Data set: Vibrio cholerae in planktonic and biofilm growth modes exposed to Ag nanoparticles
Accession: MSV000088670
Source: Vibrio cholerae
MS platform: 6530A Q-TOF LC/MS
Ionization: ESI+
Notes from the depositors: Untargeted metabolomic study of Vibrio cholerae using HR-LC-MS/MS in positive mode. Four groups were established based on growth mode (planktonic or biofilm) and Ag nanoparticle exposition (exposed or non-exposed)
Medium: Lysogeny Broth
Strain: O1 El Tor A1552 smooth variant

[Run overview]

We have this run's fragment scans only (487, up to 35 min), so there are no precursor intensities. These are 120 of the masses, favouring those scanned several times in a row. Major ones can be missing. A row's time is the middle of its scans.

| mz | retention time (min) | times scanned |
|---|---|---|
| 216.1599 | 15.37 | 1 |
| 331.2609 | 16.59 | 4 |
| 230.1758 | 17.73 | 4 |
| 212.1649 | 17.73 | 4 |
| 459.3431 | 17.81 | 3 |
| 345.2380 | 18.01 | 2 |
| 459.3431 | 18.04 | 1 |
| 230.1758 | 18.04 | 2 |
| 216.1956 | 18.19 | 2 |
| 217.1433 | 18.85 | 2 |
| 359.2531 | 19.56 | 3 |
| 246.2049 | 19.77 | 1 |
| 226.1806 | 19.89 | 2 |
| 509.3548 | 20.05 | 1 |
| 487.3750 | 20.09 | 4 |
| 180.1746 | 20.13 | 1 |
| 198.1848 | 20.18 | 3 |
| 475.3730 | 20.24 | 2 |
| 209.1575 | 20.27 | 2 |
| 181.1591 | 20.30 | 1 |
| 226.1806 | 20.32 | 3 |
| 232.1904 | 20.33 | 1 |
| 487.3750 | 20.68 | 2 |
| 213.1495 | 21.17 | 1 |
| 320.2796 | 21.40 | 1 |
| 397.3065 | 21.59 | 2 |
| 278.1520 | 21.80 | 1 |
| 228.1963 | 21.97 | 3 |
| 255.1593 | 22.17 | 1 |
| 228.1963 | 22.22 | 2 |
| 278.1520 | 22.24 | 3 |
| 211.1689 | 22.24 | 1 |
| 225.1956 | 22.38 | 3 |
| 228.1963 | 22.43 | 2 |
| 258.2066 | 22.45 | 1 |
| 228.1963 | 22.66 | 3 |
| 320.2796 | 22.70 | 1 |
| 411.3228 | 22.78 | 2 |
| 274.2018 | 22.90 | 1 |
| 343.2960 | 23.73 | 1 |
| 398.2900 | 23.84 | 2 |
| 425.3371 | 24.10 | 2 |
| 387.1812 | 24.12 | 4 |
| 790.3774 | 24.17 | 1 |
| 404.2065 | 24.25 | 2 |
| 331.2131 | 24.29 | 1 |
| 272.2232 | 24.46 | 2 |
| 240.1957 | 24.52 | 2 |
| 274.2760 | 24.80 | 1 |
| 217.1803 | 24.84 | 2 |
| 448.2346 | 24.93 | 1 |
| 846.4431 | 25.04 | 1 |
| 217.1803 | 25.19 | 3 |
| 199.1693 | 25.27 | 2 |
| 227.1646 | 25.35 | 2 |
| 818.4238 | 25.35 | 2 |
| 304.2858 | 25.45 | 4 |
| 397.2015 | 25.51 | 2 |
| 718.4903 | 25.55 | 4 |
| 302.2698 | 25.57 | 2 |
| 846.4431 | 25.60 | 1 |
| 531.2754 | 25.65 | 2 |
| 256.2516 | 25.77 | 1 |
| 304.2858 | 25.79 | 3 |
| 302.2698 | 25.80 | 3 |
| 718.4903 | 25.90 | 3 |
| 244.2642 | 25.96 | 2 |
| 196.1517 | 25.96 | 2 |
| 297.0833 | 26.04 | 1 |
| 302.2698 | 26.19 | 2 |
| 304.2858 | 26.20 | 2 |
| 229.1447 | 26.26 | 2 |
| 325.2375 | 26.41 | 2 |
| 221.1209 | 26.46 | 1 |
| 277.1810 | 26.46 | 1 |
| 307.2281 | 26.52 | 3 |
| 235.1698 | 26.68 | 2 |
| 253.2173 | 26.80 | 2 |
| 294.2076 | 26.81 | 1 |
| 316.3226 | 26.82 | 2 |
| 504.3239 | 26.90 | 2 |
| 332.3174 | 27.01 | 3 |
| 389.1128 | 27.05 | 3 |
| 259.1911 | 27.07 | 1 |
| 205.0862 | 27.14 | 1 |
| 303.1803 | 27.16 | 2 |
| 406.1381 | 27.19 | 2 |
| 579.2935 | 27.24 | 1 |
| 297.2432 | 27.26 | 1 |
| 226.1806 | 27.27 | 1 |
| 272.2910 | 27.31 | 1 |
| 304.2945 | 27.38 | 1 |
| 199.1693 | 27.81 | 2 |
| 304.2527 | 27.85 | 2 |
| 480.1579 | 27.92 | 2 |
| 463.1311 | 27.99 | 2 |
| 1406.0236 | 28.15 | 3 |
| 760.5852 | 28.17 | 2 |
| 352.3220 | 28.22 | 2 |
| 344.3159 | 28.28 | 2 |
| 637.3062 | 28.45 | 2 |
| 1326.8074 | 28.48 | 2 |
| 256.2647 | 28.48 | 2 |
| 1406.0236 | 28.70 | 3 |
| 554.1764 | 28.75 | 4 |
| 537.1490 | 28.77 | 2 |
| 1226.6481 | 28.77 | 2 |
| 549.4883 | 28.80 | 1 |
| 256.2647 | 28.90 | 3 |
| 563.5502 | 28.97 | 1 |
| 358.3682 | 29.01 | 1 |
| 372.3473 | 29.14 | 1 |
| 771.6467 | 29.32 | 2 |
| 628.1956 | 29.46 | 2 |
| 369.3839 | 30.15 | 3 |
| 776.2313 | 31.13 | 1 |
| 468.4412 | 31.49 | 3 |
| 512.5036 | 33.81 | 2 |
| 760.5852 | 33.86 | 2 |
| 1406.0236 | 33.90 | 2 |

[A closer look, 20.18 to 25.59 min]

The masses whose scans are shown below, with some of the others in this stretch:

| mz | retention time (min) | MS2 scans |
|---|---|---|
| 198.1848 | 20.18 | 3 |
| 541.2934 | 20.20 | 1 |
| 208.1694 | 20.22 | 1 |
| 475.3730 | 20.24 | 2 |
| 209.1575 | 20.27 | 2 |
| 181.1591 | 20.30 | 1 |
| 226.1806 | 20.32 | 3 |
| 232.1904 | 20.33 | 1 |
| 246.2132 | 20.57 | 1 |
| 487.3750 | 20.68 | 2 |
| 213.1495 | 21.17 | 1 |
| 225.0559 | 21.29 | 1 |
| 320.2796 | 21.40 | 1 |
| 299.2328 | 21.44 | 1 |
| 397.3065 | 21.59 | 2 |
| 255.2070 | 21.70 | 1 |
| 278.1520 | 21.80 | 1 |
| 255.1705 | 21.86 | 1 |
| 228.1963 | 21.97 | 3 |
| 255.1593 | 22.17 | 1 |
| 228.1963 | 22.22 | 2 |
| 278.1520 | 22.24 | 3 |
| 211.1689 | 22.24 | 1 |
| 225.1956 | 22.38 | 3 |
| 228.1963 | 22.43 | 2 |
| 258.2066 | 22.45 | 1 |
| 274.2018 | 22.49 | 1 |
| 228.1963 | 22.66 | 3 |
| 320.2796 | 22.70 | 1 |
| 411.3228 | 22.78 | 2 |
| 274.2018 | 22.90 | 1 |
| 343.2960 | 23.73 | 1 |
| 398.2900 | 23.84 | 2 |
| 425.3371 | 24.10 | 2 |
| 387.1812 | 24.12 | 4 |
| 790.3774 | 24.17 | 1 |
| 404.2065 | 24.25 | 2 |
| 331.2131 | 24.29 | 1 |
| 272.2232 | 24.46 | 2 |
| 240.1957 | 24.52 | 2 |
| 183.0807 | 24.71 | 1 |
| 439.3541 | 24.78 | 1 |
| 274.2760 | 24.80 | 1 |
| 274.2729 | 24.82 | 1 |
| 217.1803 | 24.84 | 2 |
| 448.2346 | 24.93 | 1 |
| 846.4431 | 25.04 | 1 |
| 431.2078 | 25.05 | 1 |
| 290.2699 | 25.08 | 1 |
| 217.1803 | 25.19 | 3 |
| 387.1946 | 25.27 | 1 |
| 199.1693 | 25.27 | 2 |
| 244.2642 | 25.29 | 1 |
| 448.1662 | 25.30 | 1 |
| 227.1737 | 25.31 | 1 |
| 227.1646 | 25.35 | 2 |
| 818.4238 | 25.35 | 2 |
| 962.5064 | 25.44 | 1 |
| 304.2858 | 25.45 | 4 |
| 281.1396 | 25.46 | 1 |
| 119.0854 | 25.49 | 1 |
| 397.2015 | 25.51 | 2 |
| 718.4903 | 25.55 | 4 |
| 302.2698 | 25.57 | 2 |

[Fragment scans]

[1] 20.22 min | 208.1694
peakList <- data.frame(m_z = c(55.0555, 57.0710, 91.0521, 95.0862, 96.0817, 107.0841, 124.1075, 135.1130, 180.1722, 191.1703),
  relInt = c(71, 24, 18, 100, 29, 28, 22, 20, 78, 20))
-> Best ion formula, uncertain: C13H22NO+.

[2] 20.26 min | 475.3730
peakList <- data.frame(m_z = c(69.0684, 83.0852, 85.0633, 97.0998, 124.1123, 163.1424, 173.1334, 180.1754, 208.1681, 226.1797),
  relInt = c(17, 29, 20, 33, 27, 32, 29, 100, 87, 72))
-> Fragments with one fitting formula: 124.1123 C8H14N+, 97.0998 C7H13+, 83.0852 C6H11+.

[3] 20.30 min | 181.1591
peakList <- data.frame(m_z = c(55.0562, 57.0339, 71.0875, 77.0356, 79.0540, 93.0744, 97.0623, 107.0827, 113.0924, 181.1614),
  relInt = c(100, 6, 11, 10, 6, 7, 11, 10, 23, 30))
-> Best ion formula, uncertain: C12H21O+. Some main peaks are unassigned, so the spectrum may be mixed.

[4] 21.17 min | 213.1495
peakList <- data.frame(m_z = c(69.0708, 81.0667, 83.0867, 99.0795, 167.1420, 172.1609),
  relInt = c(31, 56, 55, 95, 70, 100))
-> Best ion formula, uncertain: C12H21O3+.

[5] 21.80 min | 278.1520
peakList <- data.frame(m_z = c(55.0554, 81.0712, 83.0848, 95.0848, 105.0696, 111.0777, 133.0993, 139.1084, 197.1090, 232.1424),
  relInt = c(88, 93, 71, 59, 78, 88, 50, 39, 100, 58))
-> Fragments with one fitting formula: 105.0696 C8H9+, 95.0848 C7H11+, 83.0848 C6H11+.

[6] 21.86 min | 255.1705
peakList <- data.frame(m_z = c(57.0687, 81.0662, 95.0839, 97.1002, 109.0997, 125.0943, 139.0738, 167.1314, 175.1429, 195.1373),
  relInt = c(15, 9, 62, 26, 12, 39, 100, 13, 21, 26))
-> Fragments with one fitting formula: 97.1002 C7H13+, 57.0687 C4H9+.

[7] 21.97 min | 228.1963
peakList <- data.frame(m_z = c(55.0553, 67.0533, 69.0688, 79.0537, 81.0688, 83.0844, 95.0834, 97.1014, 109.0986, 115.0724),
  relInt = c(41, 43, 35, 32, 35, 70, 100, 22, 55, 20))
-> Composition C13H26NO2+; not identified further. Confidence 1.00.
Fragment ions:
- 67.0533 C5H7+
- 69.0688 C5H9+
- 79.0537 C6H7+
- 81.0688 C6H9+
- 83.0844 C6H11+
- 97.1014 C7H13+

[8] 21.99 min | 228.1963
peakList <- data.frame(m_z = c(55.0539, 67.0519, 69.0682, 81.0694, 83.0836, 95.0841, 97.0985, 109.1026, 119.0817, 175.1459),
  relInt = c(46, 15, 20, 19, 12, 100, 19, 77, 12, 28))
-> Composition C13H26NO2+; not identified further. A better scan would help confirm this.

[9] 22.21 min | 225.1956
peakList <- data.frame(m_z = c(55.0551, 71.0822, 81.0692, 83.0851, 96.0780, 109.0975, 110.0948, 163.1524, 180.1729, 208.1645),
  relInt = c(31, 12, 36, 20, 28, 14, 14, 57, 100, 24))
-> Composition C13H25N2O+; not identified further. A better scan would help confirm this. Confidence 0.91.
Fragment ions:
- 55.0551 C4H7+
- 81.0692 C6H9+
- 83.0851 C6H11+
- 180.1729 C12H22N+ (CH3NO lost)

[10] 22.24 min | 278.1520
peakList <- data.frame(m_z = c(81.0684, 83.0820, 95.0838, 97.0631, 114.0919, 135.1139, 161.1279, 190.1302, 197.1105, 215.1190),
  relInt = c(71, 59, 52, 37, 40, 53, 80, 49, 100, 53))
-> Fragments with one fitting formula: 114.0919 C6H12NO+.

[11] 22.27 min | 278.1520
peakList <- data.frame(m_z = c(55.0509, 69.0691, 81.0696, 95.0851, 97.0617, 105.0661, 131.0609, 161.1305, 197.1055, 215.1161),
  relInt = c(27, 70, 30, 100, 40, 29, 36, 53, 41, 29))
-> Fragments with one fitting formula: 95.0851 C7H11+, 81.0696 C6H9+, 69.0691 C5H9+.

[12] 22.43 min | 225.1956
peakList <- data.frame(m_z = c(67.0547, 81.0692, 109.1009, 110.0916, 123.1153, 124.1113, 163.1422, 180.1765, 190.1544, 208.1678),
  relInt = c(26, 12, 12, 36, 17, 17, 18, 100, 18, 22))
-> Composition C13H25N2O+; not identified further. A better scan would help confirm this. Some main peaks are unassigned, so the spectrum may be mixed.

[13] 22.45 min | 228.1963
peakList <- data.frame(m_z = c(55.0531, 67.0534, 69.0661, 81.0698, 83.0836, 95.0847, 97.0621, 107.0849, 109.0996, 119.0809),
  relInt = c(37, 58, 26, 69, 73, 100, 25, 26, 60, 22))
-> C13H26NO2+; most likely C13H25NO2 as [M+H]+. No structure assigned. A better scan would help confirm this. Confidence 0.76.
Candidates for C13H25NO2 [M+H]+, with the chance of each:
- 13-aminotridec-8-enoic acid, NCCCCC=CCCCCCCC(=O)O: 12%
- something else: 88%
Fragment ions:
- 55.0531 C4H7+
- 67.0534 C5H7+
- 81.0698 C6H9+
- 95.0847 C7H11+
- 107.0849 C8H11+

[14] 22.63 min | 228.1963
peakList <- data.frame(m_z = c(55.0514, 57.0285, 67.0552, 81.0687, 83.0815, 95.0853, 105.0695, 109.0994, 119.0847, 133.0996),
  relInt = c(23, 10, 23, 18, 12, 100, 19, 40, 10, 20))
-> C13H26NO2+; most likely C13H22O2 as [M+NH4]+. No structure assigned. Confidence 0.84.
Fragment ions:
- 67.0552 C5H7+
- 81.0687 C6H9+
- 95.0853 C7H11+
- 105.0695 C8H9+
- 119.0847 C9H11+

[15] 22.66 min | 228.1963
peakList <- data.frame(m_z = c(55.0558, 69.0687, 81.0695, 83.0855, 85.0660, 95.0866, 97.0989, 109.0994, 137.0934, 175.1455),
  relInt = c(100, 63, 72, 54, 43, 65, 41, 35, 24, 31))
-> Composition C13H26NO2+; not identified further. A better scan would help confirm this.

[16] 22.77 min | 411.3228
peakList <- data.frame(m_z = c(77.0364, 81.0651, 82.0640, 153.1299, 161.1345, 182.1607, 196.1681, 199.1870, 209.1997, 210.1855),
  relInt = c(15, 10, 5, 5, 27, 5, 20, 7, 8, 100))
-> Best ion formula, uncertain: C23H43N2O4+. Confidence 0.74.
Fragment ions:
- 82.0640 C5H8N+
- 196.1681 C12H22NO+
- 209.1997 C13H25N2+
- 210.1855 C13H24NO+

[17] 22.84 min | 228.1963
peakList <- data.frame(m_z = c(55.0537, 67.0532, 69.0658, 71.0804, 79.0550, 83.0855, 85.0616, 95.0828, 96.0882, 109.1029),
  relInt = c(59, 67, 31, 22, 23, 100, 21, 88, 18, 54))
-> Composition C13H26NO2+; not identified further. A better scan would help confirm this. Some main peaks are unassigned, so the spectrum may be mixed.

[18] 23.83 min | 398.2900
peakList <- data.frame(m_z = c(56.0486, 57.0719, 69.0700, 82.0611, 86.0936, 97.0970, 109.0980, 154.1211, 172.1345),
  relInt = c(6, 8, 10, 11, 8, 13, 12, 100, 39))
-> C22H40NO5+; most likely C22H39NO5 as [M+H]+. No structure assigned. Confidence 0.92. Class: Fatty Acyls. A better scan would help confirm this.
Fragment ions:
- 56.0486 C3H6N+
- 69.0700 C5H9+
- 154.1211 C9H16NO+

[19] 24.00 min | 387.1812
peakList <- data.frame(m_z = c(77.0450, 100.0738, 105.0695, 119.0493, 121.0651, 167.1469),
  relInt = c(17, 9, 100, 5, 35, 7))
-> C22H27O6+; most likely C22H26O6 as [M+H]+. No structure assigned. Confidence 0.89.
Candidates for C22H26O6 [M+H]+, with the chance of each:
- Cc1ccc(C2OC3COC(c4ccc(C)cc4)OC3C(C(O)CO)O2)cc1: 51%
- Cc1ccc(C2OCC(C3OC(c4ccc(C)cc4)OC3C(O)CO)O2)cc1: 5%
- Cc1ccc(C2OCC(C(O)C(O)C3COC(c4ccc(C)cc4)O3)O2)cc1: 4%
- something else: 40%
Fragment ions:
- 105.0695 C8H9+
- 119.0493 C8H7O+
- 121.0651 C8H9O+

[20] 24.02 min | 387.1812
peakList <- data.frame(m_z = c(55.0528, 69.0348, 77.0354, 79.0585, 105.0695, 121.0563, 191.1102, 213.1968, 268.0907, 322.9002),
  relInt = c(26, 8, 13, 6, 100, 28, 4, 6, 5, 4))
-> C22H27O6+; most likely C22H26O6 as [M+H]+. No structure assigned. A better scan would help confirm this. Confidence 0.86.
Candidates for C22H26O6 [M+H]+, with the chance of each:
- Cc1ccc(C2OC3COC(c4ccc(C)cc4)OC3C(C(O)CO)O2)cc1: 46%
- Cc1ccc(C2OCC(C3OC(c4ccc(C)cc4)OC3C(O)CO)O2)cc1: 5%
- Cc1ccc(C2OCC(C(O)C(O)C3COC(c4ccc(C)cc4)O3)O2)cc1: 3%
- something else: 46%
Fragment ions:
- 105.0695 C8H9+

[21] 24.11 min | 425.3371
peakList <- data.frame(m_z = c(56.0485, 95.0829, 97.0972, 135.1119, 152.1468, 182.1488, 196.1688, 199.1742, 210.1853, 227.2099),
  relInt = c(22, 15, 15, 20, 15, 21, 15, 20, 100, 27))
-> Best ion formula, uncertain: C24H45N2O4+. A better scan would help confirm this. Confidence 0.75.
Fragment ions:
- 56.0485 C3H6N+
- 135.1119 C5H15N2O2+
- 196.1688 C12H22NO+
- 210.1853 C13H24NO+
- 227.2099 C13H27N2O+

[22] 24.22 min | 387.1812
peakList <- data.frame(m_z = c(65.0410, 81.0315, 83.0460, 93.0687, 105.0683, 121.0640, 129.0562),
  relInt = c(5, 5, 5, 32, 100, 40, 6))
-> Composition C22H27O6+; not identified further. A better scan would help confirm this. Some main peaks are unassigned, so the spectrum may be mixed.

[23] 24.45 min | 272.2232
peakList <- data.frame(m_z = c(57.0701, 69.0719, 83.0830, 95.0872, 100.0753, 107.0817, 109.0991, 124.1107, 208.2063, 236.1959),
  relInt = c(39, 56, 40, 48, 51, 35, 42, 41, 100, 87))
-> Composition C15H30NO3+; not identified further. A better scan would help confirm this. Some main peaks are unassigned, so the spectrum may be mixed.

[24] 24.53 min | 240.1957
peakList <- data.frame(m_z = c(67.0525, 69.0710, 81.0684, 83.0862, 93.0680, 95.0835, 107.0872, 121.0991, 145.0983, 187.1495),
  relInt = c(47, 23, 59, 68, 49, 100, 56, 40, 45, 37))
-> Composition C14H26NO2+; not identified further. A better scan would help confirm this. Some main peaks are unassigned, so the spectrum may be mixed.

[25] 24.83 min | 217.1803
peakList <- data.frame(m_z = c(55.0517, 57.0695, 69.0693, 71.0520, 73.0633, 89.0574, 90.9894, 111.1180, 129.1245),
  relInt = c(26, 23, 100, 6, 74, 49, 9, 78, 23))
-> Composition C12H25O3+; not identified further. A better scan would help confirm this.

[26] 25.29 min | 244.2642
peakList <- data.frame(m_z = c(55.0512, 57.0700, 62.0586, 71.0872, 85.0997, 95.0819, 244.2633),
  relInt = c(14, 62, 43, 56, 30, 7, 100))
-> Best ion formula, uncertain: C15H34NO+. The call may need more than this one scan.

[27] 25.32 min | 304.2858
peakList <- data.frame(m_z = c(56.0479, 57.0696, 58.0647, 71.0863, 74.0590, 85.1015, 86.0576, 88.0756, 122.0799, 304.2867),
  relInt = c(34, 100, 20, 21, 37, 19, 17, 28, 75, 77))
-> Ranked ion formulas (unconfirmed): C17H38NO3+ 0.78. Assuming C17H38NO3+: peaks explained: 122.0799 C4H12NO3+, 88.0756 C4H10NO+, 85.1015 C6H13+, 74.0590 C3H8NO+, 71.0863 C5H11+, 58.0647 C3H8N+, 57.0696 C4H9+.

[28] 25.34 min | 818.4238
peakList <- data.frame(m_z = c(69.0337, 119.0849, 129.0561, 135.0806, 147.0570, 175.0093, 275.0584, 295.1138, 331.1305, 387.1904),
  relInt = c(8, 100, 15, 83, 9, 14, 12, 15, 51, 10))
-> Best ion formula, uncertain: C46H56N7O7+. A better scan would help confirm this. Confidence 0.68.
Fragment ions:
- 69.0337 C4H5O+
- 119.0849 C9H11+
- 129.0561 C9H7N+•
- 135.0806 C9H11O+
- 295.1138 C11H15N6O4+

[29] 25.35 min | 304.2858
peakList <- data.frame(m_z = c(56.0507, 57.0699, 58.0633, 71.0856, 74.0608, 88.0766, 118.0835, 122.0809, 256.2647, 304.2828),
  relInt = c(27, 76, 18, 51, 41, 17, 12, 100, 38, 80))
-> C17H38NO3+; most likely C17H37NO3 as [M+H]+. No structure assigned. Confidence 0.82.
Candidates for C17H37NO3 [M+H]+, with the chance of each:
- N,N-bis(2-hydroxyethyl)tridecan-1-amine oxide, CCCCCCCCCCCCC[N+]([O-])(CCO)CCO: 49%
- something else: 51%
Fragment ions:
- 57.0699 C4H9+
- 71.0856 C5H11+
- 74.0608 C3H8NO+
- 88.0766 C4H10NO+
- 122.0809 C4H12NO3+
- 256.2647 C16H34NO+ (CH4O2 lost)
- 304.2828 C17H38NO3+ precursor

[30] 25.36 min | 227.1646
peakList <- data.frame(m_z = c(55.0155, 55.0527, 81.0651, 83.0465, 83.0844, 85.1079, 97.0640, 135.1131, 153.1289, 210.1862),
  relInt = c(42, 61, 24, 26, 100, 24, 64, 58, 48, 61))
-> C13H23O3+; most likely C13H22O3 as [M+H]+. No structure assigned. Some main peaks are unassigned, so the spectrum may be mixed.

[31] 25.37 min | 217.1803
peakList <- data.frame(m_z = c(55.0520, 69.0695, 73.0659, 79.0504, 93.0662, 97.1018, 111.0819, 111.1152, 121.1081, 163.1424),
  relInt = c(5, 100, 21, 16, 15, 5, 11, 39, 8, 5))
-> Composition C12H25O3+; not identified further. A better scan would help confirm this.

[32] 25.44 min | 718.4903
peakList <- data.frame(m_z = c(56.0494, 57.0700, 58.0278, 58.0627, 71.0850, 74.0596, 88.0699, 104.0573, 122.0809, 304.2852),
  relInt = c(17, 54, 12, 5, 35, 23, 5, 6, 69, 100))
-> Fragments with one fitting formula: 122.0809 C4H12NO3+, 74.0596 C3H8NO+, 71.0850 C5H11+, 58.0278 C2H4NO+, 57.0700 C4H9+, 56.0494 C3H6N+.

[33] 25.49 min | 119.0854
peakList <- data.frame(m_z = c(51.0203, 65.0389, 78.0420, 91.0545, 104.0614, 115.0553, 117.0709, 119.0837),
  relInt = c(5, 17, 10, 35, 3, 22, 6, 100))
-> Neutral losses: C2H4 to 91.0545. Fragments with one fitting formula: 91.0545 C7H7+, 65.0389 C5H5+.

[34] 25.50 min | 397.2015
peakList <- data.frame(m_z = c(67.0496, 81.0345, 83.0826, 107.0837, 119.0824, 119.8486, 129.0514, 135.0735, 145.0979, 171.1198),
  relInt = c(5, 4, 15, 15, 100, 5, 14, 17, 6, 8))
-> Composition C24H29O5+; not identified further. A better scan would help confirm this. Some main peaks are unassigned, so the spectrum may be mixed.

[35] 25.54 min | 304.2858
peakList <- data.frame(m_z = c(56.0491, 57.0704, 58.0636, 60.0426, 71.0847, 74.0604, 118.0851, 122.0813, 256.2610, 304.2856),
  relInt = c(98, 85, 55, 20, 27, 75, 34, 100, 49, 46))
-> C17H38NO3+; most likely C17H37NO3 as [M+H]+. No structure assigned. Confidence 0.83.
Candidates for C17H37NO3 [M+H]+, with the chance of each:
- N,N-bis(2-hydroxyethyl)tridecan-1-amine oxide, CCCCCCCCCCCCC[N+]([O-])(CCO)CCO: 49%
- something else: 51%
Fragment ions:
- 56.0491 C3H6N+
- 57.0704 C4H9+
- 71.0847 C5H11+
- 74.0604 C3H8NO+
- 118.0851 C5H12NO2+
- 122.0813 C4H12NO3+
- 256.2610 C16H34NO+ (CH4O2 lost)
- 304.2856 C17H38NO3+ precursor

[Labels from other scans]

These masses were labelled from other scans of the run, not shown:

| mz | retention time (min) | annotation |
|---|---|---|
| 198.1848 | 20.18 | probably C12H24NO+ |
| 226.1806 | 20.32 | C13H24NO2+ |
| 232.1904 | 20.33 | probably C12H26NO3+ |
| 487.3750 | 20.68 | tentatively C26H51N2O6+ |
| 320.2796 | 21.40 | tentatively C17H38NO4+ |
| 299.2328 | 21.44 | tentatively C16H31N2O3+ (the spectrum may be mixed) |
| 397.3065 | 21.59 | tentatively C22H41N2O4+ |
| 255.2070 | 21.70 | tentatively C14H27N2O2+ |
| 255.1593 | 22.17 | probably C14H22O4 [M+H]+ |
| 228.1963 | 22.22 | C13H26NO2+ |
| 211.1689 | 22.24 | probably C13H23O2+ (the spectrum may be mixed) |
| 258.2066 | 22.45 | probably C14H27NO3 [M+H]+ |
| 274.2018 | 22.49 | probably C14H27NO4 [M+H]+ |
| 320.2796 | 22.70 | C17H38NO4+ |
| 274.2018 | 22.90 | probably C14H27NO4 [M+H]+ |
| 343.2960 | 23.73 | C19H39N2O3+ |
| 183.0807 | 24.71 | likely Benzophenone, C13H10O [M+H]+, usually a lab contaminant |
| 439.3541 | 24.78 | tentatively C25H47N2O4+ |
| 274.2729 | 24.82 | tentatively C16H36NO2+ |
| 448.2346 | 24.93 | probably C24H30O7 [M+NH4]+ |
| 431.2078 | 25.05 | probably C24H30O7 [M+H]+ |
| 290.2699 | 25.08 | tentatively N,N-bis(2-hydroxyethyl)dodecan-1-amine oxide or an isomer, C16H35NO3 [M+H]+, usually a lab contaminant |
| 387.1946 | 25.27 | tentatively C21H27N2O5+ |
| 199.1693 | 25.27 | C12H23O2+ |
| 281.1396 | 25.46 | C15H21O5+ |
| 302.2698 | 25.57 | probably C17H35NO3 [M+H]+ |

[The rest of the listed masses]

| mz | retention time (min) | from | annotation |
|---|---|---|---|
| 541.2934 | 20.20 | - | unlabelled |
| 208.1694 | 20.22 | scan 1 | tentatively C13H22NO+ |
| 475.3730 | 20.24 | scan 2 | unlabelled |
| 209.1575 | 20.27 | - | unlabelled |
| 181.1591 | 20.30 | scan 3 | tentatively C12H21O+ (the spectrum may be mixed) |
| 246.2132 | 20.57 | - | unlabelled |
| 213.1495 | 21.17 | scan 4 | tentatively C12H21O3+ |
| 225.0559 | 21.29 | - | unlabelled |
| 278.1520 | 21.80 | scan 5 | unlabelled |
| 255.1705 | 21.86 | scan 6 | unlabelled |
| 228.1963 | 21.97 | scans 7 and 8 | C13H26NO2+ |
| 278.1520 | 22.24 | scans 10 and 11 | unlabelled |
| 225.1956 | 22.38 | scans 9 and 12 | probably C13H25N2O+ |
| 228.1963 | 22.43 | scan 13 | probably C13H25NO2 [M+H]+ |
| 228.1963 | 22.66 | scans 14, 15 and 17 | probably C13H22O2 [M+NH4]+ |
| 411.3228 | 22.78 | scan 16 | tentatively C23H43N2O4+ |
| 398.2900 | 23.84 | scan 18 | probably C22H39NO5 [M+H]+ |
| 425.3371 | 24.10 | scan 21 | tentatively C24H45N2O4+ |
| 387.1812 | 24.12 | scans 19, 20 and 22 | probably C22H26O6 [M+H]+ |
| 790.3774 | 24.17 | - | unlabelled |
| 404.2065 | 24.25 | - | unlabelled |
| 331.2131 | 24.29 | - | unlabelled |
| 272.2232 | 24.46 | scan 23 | probably C15H30NO3+ (the spectrum may be mixed) |
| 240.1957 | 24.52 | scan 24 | probably C14H26NO2+ (the spectrum may be mixed) |
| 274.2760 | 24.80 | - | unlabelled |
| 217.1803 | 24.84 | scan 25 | probably C12H25O3+ |
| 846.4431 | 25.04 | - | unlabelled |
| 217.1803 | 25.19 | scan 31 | probably C12H25O3+ |
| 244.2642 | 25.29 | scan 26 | tentatively C15H34NO+ |
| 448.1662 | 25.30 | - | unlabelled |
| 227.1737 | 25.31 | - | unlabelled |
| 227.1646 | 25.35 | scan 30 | probably C13H22O3 [M+H]+ (the spectrum may be mixed) |
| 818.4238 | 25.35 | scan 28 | tentatively C46H56N7O7+ |
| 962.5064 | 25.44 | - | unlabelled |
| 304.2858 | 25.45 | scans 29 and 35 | probably C17H37NO3 [M+H]+ |
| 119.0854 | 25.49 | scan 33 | unlabelled |
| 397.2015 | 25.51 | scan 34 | probably C24H29O5+ (the spectrum may be mixed) |
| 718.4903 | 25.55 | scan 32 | unlabelled |